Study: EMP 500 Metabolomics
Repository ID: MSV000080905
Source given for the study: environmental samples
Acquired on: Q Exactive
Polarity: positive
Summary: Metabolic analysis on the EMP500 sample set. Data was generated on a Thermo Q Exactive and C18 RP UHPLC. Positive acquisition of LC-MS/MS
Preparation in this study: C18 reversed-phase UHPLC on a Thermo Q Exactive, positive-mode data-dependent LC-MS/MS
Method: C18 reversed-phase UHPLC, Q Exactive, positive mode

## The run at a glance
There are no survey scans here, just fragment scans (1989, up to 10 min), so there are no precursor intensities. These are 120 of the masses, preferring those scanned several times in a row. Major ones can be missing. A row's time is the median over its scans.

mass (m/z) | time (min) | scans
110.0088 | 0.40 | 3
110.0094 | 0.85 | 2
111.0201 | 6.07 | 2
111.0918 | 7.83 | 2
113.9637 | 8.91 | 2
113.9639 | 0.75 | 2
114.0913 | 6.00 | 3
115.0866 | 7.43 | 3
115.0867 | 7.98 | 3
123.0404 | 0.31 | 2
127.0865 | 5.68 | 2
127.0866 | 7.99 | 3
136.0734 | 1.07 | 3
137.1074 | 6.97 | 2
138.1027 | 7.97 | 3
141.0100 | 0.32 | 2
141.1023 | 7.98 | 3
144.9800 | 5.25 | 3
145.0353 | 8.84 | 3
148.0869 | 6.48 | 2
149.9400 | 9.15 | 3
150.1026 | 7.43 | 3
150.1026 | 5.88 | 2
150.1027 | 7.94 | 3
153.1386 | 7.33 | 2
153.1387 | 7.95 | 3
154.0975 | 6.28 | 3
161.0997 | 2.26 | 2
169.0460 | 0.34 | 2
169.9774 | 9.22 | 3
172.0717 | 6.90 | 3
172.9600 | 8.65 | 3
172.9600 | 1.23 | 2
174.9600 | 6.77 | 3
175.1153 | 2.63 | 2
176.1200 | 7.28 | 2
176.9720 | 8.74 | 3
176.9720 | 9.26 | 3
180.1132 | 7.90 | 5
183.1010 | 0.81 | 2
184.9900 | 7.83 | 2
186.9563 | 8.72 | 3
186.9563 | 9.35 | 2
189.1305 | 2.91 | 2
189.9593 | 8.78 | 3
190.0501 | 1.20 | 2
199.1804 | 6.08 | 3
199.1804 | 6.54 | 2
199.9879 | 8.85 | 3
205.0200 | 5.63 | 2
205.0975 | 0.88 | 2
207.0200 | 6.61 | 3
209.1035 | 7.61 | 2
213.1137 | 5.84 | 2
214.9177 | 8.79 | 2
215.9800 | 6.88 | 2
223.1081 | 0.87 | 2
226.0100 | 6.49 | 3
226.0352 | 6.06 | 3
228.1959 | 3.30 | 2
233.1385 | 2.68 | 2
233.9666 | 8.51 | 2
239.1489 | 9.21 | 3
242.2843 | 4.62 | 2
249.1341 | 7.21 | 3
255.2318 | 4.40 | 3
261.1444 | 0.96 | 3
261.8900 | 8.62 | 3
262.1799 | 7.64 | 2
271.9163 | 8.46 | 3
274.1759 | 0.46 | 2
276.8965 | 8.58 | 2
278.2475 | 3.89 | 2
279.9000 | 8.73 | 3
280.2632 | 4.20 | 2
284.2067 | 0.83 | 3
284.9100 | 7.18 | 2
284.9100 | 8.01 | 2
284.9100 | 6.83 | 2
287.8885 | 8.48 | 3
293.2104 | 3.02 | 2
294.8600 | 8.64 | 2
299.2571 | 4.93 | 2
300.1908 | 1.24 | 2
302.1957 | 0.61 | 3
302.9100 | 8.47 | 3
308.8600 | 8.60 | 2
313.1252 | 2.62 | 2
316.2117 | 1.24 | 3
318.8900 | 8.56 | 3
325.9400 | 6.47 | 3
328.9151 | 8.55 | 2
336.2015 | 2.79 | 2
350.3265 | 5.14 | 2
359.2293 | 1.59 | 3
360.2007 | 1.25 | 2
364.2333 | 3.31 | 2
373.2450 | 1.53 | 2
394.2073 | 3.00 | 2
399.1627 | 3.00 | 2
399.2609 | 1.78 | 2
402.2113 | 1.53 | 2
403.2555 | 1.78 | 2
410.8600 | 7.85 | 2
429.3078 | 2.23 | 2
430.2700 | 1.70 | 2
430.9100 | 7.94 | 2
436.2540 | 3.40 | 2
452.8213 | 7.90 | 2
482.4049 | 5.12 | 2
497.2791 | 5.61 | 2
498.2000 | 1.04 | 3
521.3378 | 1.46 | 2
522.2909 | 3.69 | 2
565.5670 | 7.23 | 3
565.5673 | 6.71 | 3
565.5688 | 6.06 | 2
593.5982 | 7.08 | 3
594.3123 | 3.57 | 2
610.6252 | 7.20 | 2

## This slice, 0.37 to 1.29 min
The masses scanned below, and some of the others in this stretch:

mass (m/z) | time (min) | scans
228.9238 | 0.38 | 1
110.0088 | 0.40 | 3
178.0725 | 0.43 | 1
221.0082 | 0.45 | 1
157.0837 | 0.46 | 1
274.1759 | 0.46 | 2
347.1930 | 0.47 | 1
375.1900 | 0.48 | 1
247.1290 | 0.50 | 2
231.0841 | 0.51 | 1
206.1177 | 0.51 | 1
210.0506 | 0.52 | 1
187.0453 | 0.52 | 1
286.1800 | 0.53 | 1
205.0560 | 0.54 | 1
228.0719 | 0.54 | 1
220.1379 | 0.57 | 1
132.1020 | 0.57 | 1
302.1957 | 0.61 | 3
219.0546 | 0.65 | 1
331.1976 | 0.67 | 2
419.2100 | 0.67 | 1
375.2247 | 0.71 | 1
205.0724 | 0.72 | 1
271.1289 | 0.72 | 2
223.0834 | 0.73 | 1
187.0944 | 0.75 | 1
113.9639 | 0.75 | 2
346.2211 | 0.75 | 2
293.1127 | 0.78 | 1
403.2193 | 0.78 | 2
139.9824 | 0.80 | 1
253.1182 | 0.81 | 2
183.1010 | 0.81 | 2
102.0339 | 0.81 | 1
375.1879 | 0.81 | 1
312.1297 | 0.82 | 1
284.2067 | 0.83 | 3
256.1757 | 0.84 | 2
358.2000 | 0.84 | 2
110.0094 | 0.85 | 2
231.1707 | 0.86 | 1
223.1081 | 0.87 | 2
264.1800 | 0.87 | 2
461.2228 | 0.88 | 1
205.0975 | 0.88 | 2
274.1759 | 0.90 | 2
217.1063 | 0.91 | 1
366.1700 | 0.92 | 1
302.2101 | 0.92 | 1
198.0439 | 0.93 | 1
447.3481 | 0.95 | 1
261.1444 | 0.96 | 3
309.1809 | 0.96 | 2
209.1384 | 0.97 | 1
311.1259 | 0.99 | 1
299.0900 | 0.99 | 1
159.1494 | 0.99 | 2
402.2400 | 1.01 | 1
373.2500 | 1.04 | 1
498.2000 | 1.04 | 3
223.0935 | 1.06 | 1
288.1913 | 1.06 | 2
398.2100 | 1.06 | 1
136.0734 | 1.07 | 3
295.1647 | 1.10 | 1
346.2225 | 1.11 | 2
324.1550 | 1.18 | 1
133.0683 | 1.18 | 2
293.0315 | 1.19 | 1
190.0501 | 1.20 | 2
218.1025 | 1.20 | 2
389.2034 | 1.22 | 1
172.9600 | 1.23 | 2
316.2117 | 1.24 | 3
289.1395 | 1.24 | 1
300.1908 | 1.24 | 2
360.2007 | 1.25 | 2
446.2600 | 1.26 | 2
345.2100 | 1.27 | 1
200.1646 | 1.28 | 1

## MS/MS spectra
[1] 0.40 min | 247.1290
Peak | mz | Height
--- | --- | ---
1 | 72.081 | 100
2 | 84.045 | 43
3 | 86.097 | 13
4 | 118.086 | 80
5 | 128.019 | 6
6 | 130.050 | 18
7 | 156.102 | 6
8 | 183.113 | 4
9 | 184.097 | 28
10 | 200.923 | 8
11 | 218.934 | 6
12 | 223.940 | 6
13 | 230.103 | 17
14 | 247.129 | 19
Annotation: [M+H]+ of C10H18N2O5; best candidate, uncertain: gamma-glutamylvaline, CC(C)C(NC(=O)CCC(N)C(=O)O)C(=O)O. Confidence 0.69. Class: Carboxylic acids and derivatives.
Possible structures for C10H18N2O5 [M+H]+ (probability):
  gamma-glutamylvaline, CC(C)C(NC(=O)CCC(N)C(=O)O)C(=O)O, p=69%
  2-amino-5-[[(1S)-1-carboxybutyl]amino]-5-oxopentanoic acid, CCCC(NC(=O)CCC(N)C(=O)O)C(=O)O, p=4%
  not listed, p=27%
Peaks:
  72.081: C4H10N+
  84.045: C4H6NO+
  86.097: C5H12N+
  118.086: C5H12NO2+
  130.050: C5H8NO3+
  156.102: C8H14NO2+ loss of C2H5NO3
  183.113: C9H15N2O2+ loss of CH2O2 + H2O
  184.097: C9H14NO3+ loss of CH5NO2
  230.103: C10H16NO5+ loss of NH3
  247.129: C10H19N2O5+ precursor

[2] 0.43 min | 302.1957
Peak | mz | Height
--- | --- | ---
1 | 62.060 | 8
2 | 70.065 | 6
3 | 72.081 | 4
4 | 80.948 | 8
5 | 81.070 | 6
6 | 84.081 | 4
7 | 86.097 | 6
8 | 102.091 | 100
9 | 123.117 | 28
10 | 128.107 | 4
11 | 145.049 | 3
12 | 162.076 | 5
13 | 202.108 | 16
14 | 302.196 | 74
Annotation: [M+H]+ of C15H27NO5; best candidate, uncertain: CC1(C)CC(OC(=O)CCC(=O)O)CC(C)(C)N1CCO. Confidence 0.61.
Possible structures for C15H27NO5 [M+H]+ (probability):
  CC1(C)CC(OC(=O)CCC(=O)O)CC(C)(C)N1CCO, p=61%
  CC1(C)CC(O)CC(C)(C)N1CCOC(=O)CCC(=O)O, p=5%
  CCON1C(C)(C)CC(OC(=O)CCC(=O)O)CC1(C)C, p=4%
  CC(O)N1C(C)(C)CC(OC(=O)CCC(=O)O)CC1(C)C, p=3%
  not listed, p=27%
Peaks:
  62.060: C2H8NO+
  70.065: C4H8N+
  72.081: C4H10N+
  81.070: C6H9+
  84.081: C5H10N+
  86.097: C5H12N+
  102.091: C5H12NO+
  123.117: C9H15+
  162.076: C6H12NO4+
  202.108: C9H16NO4+
  302.196: C15H28NO5+ precursor

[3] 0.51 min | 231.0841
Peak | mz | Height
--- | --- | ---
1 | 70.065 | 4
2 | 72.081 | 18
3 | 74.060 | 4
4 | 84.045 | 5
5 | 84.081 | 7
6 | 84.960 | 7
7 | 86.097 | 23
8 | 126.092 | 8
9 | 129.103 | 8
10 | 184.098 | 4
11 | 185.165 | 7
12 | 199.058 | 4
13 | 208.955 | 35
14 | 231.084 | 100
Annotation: Losses from the precursor: CH4O to 199.058. Fragments with one fitting formula: 84.081 C5H10N+, 84.045 C4H6NO+, 74.060 C3H8NO+, 72.081 C4H10N+, 70.065 C4H8N+. Possible markers: 84.081 (lysine or pipecolate immonium). No confident formula. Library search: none.

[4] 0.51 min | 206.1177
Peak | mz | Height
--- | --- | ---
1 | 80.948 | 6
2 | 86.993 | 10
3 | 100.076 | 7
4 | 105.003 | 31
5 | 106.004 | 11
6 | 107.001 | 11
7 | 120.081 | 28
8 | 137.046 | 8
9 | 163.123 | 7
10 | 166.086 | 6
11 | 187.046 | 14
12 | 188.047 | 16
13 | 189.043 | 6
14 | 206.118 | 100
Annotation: Tentative composition C12H16NO2+.

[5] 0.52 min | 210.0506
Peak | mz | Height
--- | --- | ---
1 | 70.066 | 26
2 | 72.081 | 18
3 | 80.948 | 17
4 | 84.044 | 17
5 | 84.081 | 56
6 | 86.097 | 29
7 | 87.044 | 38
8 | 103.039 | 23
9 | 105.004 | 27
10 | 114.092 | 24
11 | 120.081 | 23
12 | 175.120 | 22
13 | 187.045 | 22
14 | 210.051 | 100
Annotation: Fragments with one fitting formula: 87.044 C4H7O2+, 84.044 C4H6NO+. Possible markers: 84.044 (glutamate or glutamine fragment). No confident formula. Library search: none.

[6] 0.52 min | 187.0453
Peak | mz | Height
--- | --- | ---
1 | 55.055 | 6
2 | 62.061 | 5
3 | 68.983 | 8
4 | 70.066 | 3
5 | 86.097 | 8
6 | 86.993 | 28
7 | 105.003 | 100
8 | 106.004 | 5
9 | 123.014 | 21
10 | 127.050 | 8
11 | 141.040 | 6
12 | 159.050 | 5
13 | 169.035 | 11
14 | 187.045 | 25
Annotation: Losses from the precursor: H2O to 169.035. Tentative formulas, best first: C5H7N4O4+, score 0.78. Top candidate: [M+H]+ of C5H6N4O4. If C5H7N4O4+: assigned product ions: 169.035 C5H5N4O3+, 159.050 C4H7N4O3+, 141.040 C4H5N4O2+. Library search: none.

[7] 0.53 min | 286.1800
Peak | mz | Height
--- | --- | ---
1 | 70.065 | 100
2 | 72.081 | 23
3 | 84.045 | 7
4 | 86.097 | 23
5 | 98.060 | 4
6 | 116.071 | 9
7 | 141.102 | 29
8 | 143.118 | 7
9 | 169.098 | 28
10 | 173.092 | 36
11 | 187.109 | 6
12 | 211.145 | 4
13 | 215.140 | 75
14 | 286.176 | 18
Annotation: Fragments with one fitting formula: 116.071 C5H10NO2+, 86.097 C5H12N+, 84.045 C4H6NO+, 72.081 C4H10N+, 70.065 C4H8N+. Possible markers: 86.097 (leucine or isoleucine immonium), 70.065 (proline immonium). No confident formula. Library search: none.

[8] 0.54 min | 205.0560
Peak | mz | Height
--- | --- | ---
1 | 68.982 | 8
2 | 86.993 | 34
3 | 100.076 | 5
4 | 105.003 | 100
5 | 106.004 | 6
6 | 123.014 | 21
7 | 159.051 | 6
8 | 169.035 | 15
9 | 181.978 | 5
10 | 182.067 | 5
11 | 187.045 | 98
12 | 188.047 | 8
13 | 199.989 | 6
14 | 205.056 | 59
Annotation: Losses from the precursor: H2O to 187.045, 2 H2O to 169.035. No confident formula. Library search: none.

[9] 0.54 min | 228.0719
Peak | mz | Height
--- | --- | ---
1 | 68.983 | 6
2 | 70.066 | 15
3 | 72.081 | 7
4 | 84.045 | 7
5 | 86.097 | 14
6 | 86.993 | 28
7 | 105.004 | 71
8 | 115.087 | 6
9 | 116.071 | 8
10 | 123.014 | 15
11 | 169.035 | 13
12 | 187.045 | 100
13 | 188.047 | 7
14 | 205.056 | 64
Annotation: No confident formula. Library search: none.

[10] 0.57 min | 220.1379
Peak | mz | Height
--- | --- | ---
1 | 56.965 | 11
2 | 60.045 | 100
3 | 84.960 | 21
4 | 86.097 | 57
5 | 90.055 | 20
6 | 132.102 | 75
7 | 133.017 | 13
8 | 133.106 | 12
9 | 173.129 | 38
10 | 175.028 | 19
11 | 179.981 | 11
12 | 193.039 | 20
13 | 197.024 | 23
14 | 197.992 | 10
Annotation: [M+H]+ of C9H18N2O4; a weak lead is Serylleucine, CC(C)CC(NC(=O)C(N)CO)C(=O)O or something close to it. The selected precursor is its M+1 isotope peak. Confidence 0.51.

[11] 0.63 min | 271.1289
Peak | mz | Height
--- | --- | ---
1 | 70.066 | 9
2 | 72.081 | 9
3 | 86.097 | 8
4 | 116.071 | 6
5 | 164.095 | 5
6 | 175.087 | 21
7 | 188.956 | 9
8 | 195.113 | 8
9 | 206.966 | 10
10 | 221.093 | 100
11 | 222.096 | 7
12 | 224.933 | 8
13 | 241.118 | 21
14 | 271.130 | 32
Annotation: C12H19N2O5+; most likely C12H18N2O5 as [M+H]+. No structure assigned. Confidence 0.78.
Peaks:
  70.066: C4H8N+
  72.081: C4H10N+
  86.097: C5H12N+
  116.071: C5H10NO2+
  175.087: C10H11N2O+
  195.113: C10H15N2O2+ loss of C2H4O3
  221.093: C11H13N2O3+
  241.118: C11H17N2O4+ loss of CH2O
  271.130: C12H19N2O5+ precursor

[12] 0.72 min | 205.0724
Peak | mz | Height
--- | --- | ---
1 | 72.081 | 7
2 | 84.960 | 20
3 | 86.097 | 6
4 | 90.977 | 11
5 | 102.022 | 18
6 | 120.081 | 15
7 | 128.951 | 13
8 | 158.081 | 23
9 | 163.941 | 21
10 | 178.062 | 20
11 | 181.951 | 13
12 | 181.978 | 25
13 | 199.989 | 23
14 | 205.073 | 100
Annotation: Losses from the precursor: HCN to 178.062. Fragments with one fitting formula: 86.097 C5H12N+, 72.081 C4H10N+. Possible markers: 86.097 (leucine or isoleucine immonium). No confident formula. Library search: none.

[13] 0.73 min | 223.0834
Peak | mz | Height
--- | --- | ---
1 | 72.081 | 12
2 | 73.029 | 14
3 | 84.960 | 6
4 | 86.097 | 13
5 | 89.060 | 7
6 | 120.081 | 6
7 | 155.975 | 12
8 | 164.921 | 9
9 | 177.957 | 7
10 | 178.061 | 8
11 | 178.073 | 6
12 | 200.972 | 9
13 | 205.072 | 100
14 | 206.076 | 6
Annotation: Losses from the precursor: H2O to 205.072. Tentative formulas, best first: C9H11N4O3+, score 0.84. Top candidate: [M+H]+ of C9H10N4O3. If C9H11N4O3+: peaks explained: 205.072 C9H9N4O2+, 178.061 C8H8N3O2+, 120.081 C8H10N+, 73.029 C3H5O2+. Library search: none.

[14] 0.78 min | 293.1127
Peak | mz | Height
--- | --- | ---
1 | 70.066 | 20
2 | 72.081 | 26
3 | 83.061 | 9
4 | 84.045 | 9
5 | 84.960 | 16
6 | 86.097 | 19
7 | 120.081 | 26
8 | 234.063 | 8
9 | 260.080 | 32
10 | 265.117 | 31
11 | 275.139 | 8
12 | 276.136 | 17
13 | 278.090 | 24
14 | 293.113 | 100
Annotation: Comes out with scan 11, and the two masses fit one molecule, C12H18N2O5, as [M+H]+ there and [M+Na]+ here. Without that clue: Tentative composition C14H17N2O5+. Confidence 0.66.
Peaks:
  70.066: C4H8N+
  72.081: C4H10N+
  83.061: C4H7N2+
  84.045: C4H6NO+
  86.097: C5H12N+
  120.081: C8H10N+
  234.063: C11H10N2O4+•
  260.080: C13H12N2O4+•
  265.117: C13H17N2O4+ loss of CO
  278.090: C13H14N2O5+•
  293.113: C14H17N2O5+ precursor

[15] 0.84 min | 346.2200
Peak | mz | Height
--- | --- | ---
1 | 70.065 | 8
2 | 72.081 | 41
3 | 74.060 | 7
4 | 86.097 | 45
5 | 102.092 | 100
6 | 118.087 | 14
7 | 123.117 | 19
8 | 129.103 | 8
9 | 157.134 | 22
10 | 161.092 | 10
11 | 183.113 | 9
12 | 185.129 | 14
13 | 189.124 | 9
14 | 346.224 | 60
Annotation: Tentative composition C17H32NO6+. A better scan would help confirm this. Confidence 0.51.
Peaks:
  70.065: C4H8N+
  72.081: C4H10N+
  74.060: C3H8NO+
  86.097: C5H12N+
  102.092: C5H12NO+
  118.087: C5H12NO2+
  123.117: C9H15+
  346.224: C17H32NO6+ precursor

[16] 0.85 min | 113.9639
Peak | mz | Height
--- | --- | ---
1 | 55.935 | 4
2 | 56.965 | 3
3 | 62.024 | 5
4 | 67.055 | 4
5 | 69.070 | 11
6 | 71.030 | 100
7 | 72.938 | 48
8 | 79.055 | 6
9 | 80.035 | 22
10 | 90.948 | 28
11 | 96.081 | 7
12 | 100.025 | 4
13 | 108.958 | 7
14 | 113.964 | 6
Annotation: Likely iron adduct ion: FeC2H4NO+. A better scan would help confirm this. Confidence 0.95.

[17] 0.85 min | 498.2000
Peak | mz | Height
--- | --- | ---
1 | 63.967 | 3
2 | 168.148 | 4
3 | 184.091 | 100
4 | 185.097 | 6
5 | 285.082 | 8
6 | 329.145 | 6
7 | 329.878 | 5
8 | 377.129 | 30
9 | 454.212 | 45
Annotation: Losses from the precursor: CO2 to 454.212. Tentative formulas, best first: C20H36NO11S+, score 0.10. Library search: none.

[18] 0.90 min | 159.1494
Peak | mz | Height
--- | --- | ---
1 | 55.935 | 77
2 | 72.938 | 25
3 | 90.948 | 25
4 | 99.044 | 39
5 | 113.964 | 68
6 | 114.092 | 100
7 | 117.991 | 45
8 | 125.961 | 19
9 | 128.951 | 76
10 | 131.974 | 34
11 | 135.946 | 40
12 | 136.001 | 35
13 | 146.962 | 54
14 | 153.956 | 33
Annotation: Reads as inorganic or metal-containing ion. Confidence 0.80.

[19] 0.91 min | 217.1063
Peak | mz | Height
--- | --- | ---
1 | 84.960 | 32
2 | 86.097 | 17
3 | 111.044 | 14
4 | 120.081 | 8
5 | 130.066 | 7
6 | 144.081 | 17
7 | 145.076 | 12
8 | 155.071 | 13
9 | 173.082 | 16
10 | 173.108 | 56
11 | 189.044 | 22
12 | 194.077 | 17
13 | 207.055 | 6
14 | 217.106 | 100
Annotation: Tentative composition C9H14N4NaO+. A better scan would help confirm this.

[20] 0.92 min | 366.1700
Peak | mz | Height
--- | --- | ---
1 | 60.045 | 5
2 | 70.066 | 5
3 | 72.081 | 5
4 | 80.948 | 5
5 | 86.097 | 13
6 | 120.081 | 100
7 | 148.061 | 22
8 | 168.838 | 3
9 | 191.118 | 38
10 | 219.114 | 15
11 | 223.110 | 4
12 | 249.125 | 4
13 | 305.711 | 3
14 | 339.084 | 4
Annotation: Fragments with one fitting formula: 120.081 C8H10N+, 86.097 C5H12N+, 70.066 C4H8N+, 60.045 C2H6NO+. Possible markers: 120.081 (phenylalanine immonium). No confident formula. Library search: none.

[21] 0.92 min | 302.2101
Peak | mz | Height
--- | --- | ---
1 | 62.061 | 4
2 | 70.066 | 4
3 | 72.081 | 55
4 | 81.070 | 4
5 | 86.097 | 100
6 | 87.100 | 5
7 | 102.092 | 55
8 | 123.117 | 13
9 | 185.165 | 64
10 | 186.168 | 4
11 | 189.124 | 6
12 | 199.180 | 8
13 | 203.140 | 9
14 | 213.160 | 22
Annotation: Tentative composition C14H28N3O4+. Confidence 0.63.
Possible structures for C14H27N3O4 [M+H]+ (probability):
  Leu-Val-Ala, CC(C)CC(N)C(=O)NC(C(=O)NC(C)C(=O)O)C(C)C, p=9%
  Leu-Ala-Val, CC(C)CC(N)C(=O)NC(C)C(=O)NC(C(=O)O)C(C)C, p=8%
  Ile-Val-Ala, CCC(C)C(N)C(=O)NC(C(=O)NC(C)C(=O)O)C(C)C, p=6%
  Val-Leu-Ala, CC(C)CC(NC(=O)C(N)C(C)C)C(=O)NC(C)C(=O)O, p=6%
  Val-Ile-Ala, CCC(C)C(NC(=O)C(N)C(C)C)C(=O)NC(C)C(=O)O, p=6%
  not listed, p=65%
Peaks:
  62.061: C2H8NO+
  70.066: C4H8N+
  72.081: C4H10N+
  86.097: C5H12N+
  102.092: C5H12NO+
  123.117: C9H15+
  185.165: C10H21N2O+
  189.124: C8H17N2O3+
  199.180: C11H23N2O+
  203.140: C9H19N2O3+ loss of C5H9NO
  213.160: C11H21N2O2+ loss of C3H7NO2

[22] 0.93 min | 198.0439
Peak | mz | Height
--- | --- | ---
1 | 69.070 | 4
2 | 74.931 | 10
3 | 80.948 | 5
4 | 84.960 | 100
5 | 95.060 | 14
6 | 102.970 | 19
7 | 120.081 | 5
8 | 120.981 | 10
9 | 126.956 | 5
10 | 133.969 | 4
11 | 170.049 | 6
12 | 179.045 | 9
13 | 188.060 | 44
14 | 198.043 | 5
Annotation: Likely calcium adduct ion: CaC7H12NO3+. Confidence 0.64.

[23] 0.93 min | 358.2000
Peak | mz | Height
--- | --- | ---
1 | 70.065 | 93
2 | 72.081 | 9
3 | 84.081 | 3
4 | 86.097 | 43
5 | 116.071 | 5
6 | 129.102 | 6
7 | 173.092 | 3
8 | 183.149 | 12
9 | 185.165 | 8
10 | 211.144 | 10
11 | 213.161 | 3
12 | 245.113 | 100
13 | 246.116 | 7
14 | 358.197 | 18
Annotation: [M+H]+ of C16H27N3O6; a weak lead is Ile-Pro-Glu, CCC(C)C(N)C(=O)N1CCCC1C(=O)NC(CCC(=O)O)C(=O)O or something close to it. Confidence 0.53.
Possible structures for C16H27N3O6 [M+H]+ (probability):
  Ile-Pro-Glu, CCC(C)C(N)C(=O)N1CCCC1C(=O)NC(CCC(=O)O)C(=O)O, p=13%
  Leu-Pro-Glu, CC(C)CC(N)C(=O)N1CCCC1C(=O)NC(CCC(=O)O)C(=O)O, p=10%
  not listed, p=77%
Peaks:
  70.065: C4H8N+
  72.081: C4H10N+
  86.097: C5H12N+
  116.071: C5H10NO2+
  129.102: C6H13N2O+
  183.149: C10H19N2O+
  185.165: C10H21N2O+
  211.144: C11H19N2O2+
  245.113: C10H17N2O5+
  358.197: C16H28N3O6+ precursor

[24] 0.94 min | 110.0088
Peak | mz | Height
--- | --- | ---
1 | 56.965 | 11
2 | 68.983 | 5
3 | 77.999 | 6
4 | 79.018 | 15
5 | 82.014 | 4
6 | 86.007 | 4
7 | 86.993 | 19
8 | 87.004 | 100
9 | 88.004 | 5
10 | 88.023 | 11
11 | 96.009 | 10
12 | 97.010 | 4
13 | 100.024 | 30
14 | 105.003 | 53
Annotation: Likely magnesium adduct ion: MgC3H4NO2+. Confidence 0.94.

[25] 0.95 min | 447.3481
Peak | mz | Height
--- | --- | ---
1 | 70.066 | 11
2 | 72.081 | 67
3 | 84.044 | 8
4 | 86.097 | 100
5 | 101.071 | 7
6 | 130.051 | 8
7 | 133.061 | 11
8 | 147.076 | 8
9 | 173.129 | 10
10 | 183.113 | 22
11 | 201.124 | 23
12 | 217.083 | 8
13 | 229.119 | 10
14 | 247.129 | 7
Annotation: Fragments with one fitting formula: 147.076 C5H11N2O3+, 130.051 C5H8NO3+, 101.071 C4H9N2O+, 86.097 C5H12N+, 84.044 C4H6NO+, 72.081 C4H10N+, 70.066 C4H8N+. Possible markers: 86.097 (leucine or isoleucine immonium). No confident formula. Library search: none.

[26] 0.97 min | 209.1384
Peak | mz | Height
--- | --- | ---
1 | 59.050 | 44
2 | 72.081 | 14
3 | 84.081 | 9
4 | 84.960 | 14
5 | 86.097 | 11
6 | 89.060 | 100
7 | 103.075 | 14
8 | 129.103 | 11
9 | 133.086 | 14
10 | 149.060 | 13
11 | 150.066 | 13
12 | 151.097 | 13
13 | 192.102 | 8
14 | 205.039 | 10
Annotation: Losses from the precursor: C3H9N to 150.066. Fragments with one fitting formula: 129.103 C6H13N2O+, 89.060 C4H9O2+, 86.097 C5H12N+, 84.081 C5H10N+, 72.081 C4H10N+, 59.050 C3H7O+. Possible markers: 89.060 (polyethylene glycol unit). No confident formula. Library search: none.

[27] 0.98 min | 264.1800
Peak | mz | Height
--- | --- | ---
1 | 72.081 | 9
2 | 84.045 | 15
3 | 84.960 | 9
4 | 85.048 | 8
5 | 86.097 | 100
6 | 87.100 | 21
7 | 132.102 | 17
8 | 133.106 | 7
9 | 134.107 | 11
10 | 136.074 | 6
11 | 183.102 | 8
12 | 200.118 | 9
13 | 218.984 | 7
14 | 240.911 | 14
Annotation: Tentative composition C12H26NO5+. Confidence 0.51.
Peaks:
  72.081: C4H10N+
  84.045: C4H6NO+
  86.097: C5H12N+
  132.102: C6H14NO2+
  183.102: C10H15O3+

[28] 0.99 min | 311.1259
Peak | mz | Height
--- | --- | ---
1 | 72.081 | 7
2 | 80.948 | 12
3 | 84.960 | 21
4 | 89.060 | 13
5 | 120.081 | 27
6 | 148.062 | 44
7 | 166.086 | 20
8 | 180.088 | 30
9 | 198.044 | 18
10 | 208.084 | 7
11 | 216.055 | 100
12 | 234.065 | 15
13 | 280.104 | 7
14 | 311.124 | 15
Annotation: Fragments with one fitting formula: 120.081 C8H10N+, 89.060 C4H9O2+, 72.081 C4H10N+. Possible markers: 120.081 (phenylalanine immonium). No confident formula. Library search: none.

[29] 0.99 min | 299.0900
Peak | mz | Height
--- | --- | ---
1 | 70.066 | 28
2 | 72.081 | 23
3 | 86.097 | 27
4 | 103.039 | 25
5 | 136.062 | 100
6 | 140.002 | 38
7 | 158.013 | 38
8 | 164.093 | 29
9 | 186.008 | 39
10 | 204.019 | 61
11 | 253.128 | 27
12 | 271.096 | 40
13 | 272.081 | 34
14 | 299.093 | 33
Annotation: Losses from the precursor: HCN to 272.081, CO to 271.096. Fragments with one fitting formula: 103.039 C4H7O3+, 86.097 C5H12N+, 72.081 C4H10N+, 70.066 C4H8N+. Possible markers: 86.097 (leucine or isoleucine immonium), 70.066 (proline immonium). No confident formula. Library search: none.

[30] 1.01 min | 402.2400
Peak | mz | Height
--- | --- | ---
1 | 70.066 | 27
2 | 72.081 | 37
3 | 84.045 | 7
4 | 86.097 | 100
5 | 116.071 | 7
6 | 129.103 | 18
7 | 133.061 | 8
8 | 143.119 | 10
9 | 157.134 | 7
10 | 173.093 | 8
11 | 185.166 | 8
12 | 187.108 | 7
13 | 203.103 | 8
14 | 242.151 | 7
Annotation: Fragments with one fitting formula: 157.134 C8H17N2O+, 143.119 C7H15N2O+, 129.103 C6H13N2O+, 116.071 C5H10NO2+, 86.097 C5H12N+, 84.045 C4H6NO+, 72.081 C4H10N+, 70.066 C4H8N+. Possible markers: 86.097 (leucine or isoleucine immonium), 70.066 (proline immonium). No confident formula. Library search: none.

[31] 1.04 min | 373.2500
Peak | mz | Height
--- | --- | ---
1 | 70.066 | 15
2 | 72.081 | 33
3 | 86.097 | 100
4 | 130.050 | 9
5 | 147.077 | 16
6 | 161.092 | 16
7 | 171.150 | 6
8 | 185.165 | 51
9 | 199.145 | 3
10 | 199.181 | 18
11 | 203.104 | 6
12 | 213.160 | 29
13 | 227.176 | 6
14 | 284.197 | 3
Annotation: Fragments with one fitting formula: 171.150 C9H19N2O+, 161.092 C6H13N2O3+, 147.077 C5H11N2O3+, 130.050 C5H8NO3+, 86.097 C5H12N+, 72.081 C4H10N+, 70.066 C4H8N+. Possible markers: 86.097 (leucine or isoleucine immonium). Tentative formulas, best first: C22H33N2O3+, score 0.13. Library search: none.

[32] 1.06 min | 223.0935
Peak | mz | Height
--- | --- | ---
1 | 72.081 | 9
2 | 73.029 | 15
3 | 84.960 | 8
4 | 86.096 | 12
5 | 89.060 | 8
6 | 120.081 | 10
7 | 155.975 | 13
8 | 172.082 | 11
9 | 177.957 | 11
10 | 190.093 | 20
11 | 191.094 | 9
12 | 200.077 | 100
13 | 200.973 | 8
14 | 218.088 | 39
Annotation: Fragments with one fitting formula: 89.060 C4H9O2+, 73.029 C3H5O2+. No confident formula. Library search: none.

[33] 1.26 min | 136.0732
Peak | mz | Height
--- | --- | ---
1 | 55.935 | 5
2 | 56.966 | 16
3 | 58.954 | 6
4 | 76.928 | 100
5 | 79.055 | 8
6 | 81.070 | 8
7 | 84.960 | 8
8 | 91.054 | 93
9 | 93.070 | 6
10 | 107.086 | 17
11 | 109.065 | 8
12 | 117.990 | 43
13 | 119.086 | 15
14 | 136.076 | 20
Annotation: The ion is C6H11NNaO+. Another ion of the same compound would help confirm this.

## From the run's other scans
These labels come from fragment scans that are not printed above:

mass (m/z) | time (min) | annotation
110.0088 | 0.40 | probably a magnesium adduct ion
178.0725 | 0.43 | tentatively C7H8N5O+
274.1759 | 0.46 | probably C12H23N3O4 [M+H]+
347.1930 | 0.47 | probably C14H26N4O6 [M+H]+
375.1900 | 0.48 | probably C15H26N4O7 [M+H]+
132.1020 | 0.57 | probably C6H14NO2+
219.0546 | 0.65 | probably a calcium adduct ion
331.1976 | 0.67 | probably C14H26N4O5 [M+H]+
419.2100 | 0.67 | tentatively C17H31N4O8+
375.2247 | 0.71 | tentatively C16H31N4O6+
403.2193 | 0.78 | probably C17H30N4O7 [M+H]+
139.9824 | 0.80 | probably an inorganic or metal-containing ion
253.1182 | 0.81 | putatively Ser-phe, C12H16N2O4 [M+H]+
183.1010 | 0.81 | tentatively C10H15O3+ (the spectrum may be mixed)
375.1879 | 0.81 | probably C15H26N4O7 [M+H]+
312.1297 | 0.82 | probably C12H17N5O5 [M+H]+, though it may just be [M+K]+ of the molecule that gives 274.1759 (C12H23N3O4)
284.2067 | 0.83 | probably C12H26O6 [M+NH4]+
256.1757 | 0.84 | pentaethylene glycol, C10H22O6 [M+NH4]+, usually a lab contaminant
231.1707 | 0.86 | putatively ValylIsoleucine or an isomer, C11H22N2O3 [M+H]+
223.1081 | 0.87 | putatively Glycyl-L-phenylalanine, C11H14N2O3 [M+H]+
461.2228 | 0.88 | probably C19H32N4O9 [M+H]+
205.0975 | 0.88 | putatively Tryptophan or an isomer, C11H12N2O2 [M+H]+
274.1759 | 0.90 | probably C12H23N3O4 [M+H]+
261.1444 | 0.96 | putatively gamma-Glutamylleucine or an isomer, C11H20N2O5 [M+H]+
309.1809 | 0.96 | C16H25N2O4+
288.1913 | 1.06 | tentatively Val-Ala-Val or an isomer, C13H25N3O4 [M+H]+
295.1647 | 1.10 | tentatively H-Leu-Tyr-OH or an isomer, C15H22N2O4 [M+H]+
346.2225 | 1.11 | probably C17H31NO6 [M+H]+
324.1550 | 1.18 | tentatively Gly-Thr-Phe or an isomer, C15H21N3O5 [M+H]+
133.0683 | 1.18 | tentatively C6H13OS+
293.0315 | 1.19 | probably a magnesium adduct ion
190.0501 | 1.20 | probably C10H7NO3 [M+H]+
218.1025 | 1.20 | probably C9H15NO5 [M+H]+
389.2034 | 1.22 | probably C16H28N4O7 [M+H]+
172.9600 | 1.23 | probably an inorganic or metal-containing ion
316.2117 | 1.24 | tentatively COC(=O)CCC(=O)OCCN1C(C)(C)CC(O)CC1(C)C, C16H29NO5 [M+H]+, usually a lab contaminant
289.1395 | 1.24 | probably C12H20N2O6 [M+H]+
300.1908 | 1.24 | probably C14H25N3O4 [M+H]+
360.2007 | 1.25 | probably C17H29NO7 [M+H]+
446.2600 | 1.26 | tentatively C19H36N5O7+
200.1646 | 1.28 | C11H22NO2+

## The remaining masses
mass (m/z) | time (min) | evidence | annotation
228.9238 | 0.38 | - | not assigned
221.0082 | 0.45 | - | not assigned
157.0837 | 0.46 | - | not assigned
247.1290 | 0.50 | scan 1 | tentatively gamma-glutamylvaline, C10H18N2O5 [M+H]+
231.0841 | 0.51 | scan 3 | not assigned
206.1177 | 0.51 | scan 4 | tentatively C12H16NO2+
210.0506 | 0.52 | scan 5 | not assigned
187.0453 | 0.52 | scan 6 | not assigned
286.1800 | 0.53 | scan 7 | not assigned
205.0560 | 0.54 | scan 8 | not assigned
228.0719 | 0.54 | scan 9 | not assigned
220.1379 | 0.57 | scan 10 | perhaps an isotope peak of C9H19N2O4+
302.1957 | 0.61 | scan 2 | tentatively CC1(C)CC(OC(=O)CCC(=O)O)CC(C)(C)N1CCO, C15H27NO5 [M+H]+, usually a lab contaminant
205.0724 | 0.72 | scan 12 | not assigned
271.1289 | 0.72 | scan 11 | probably C12H18N2O5 [M+H]+
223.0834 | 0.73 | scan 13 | not assigned
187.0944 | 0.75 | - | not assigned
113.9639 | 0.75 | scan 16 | probably an iron adduct ion
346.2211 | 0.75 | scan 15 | tentatively C17H32NO6+, in a PEG-type series, so probably a contaminant
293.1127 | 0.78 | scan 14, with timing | tentatively C14H17N2O5+, though it may just be [M+Na]+ of the molecule that gives 271.1289 (C12H18N2O5)
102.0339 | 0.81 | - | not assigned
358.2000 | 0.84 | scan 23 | tentatively Ile-Pro-Glu or an isomer, C16H27N3O6 [M+H]+
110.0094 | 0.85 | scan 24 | probably a magnesium adduct ion
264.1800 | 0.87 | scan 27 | tentatively C12H26NO5+
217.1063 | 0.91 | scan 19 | tentatively C9H14N4NaO+
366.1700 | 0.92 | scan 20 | not assigned
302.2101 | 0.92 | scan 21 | tentatively C14H28N3O4+
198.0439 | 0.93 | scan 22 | probably a calcium adduct ion
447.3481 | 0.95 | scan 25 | not assigned
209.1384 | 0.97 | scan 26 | not assigned
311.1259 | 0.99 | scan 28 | not assigned
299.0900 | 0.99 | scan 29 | not assigned
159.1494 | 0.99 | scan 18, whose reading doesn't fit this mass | not assigned
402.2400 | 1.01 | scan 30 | not assigned
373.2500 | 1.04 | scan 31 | not assigned
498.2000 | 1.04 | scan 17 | not assigned
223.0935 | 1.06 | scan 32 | not assigned
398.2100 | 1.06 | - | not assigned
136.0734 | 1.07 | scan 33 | probably C6H11NNaO+
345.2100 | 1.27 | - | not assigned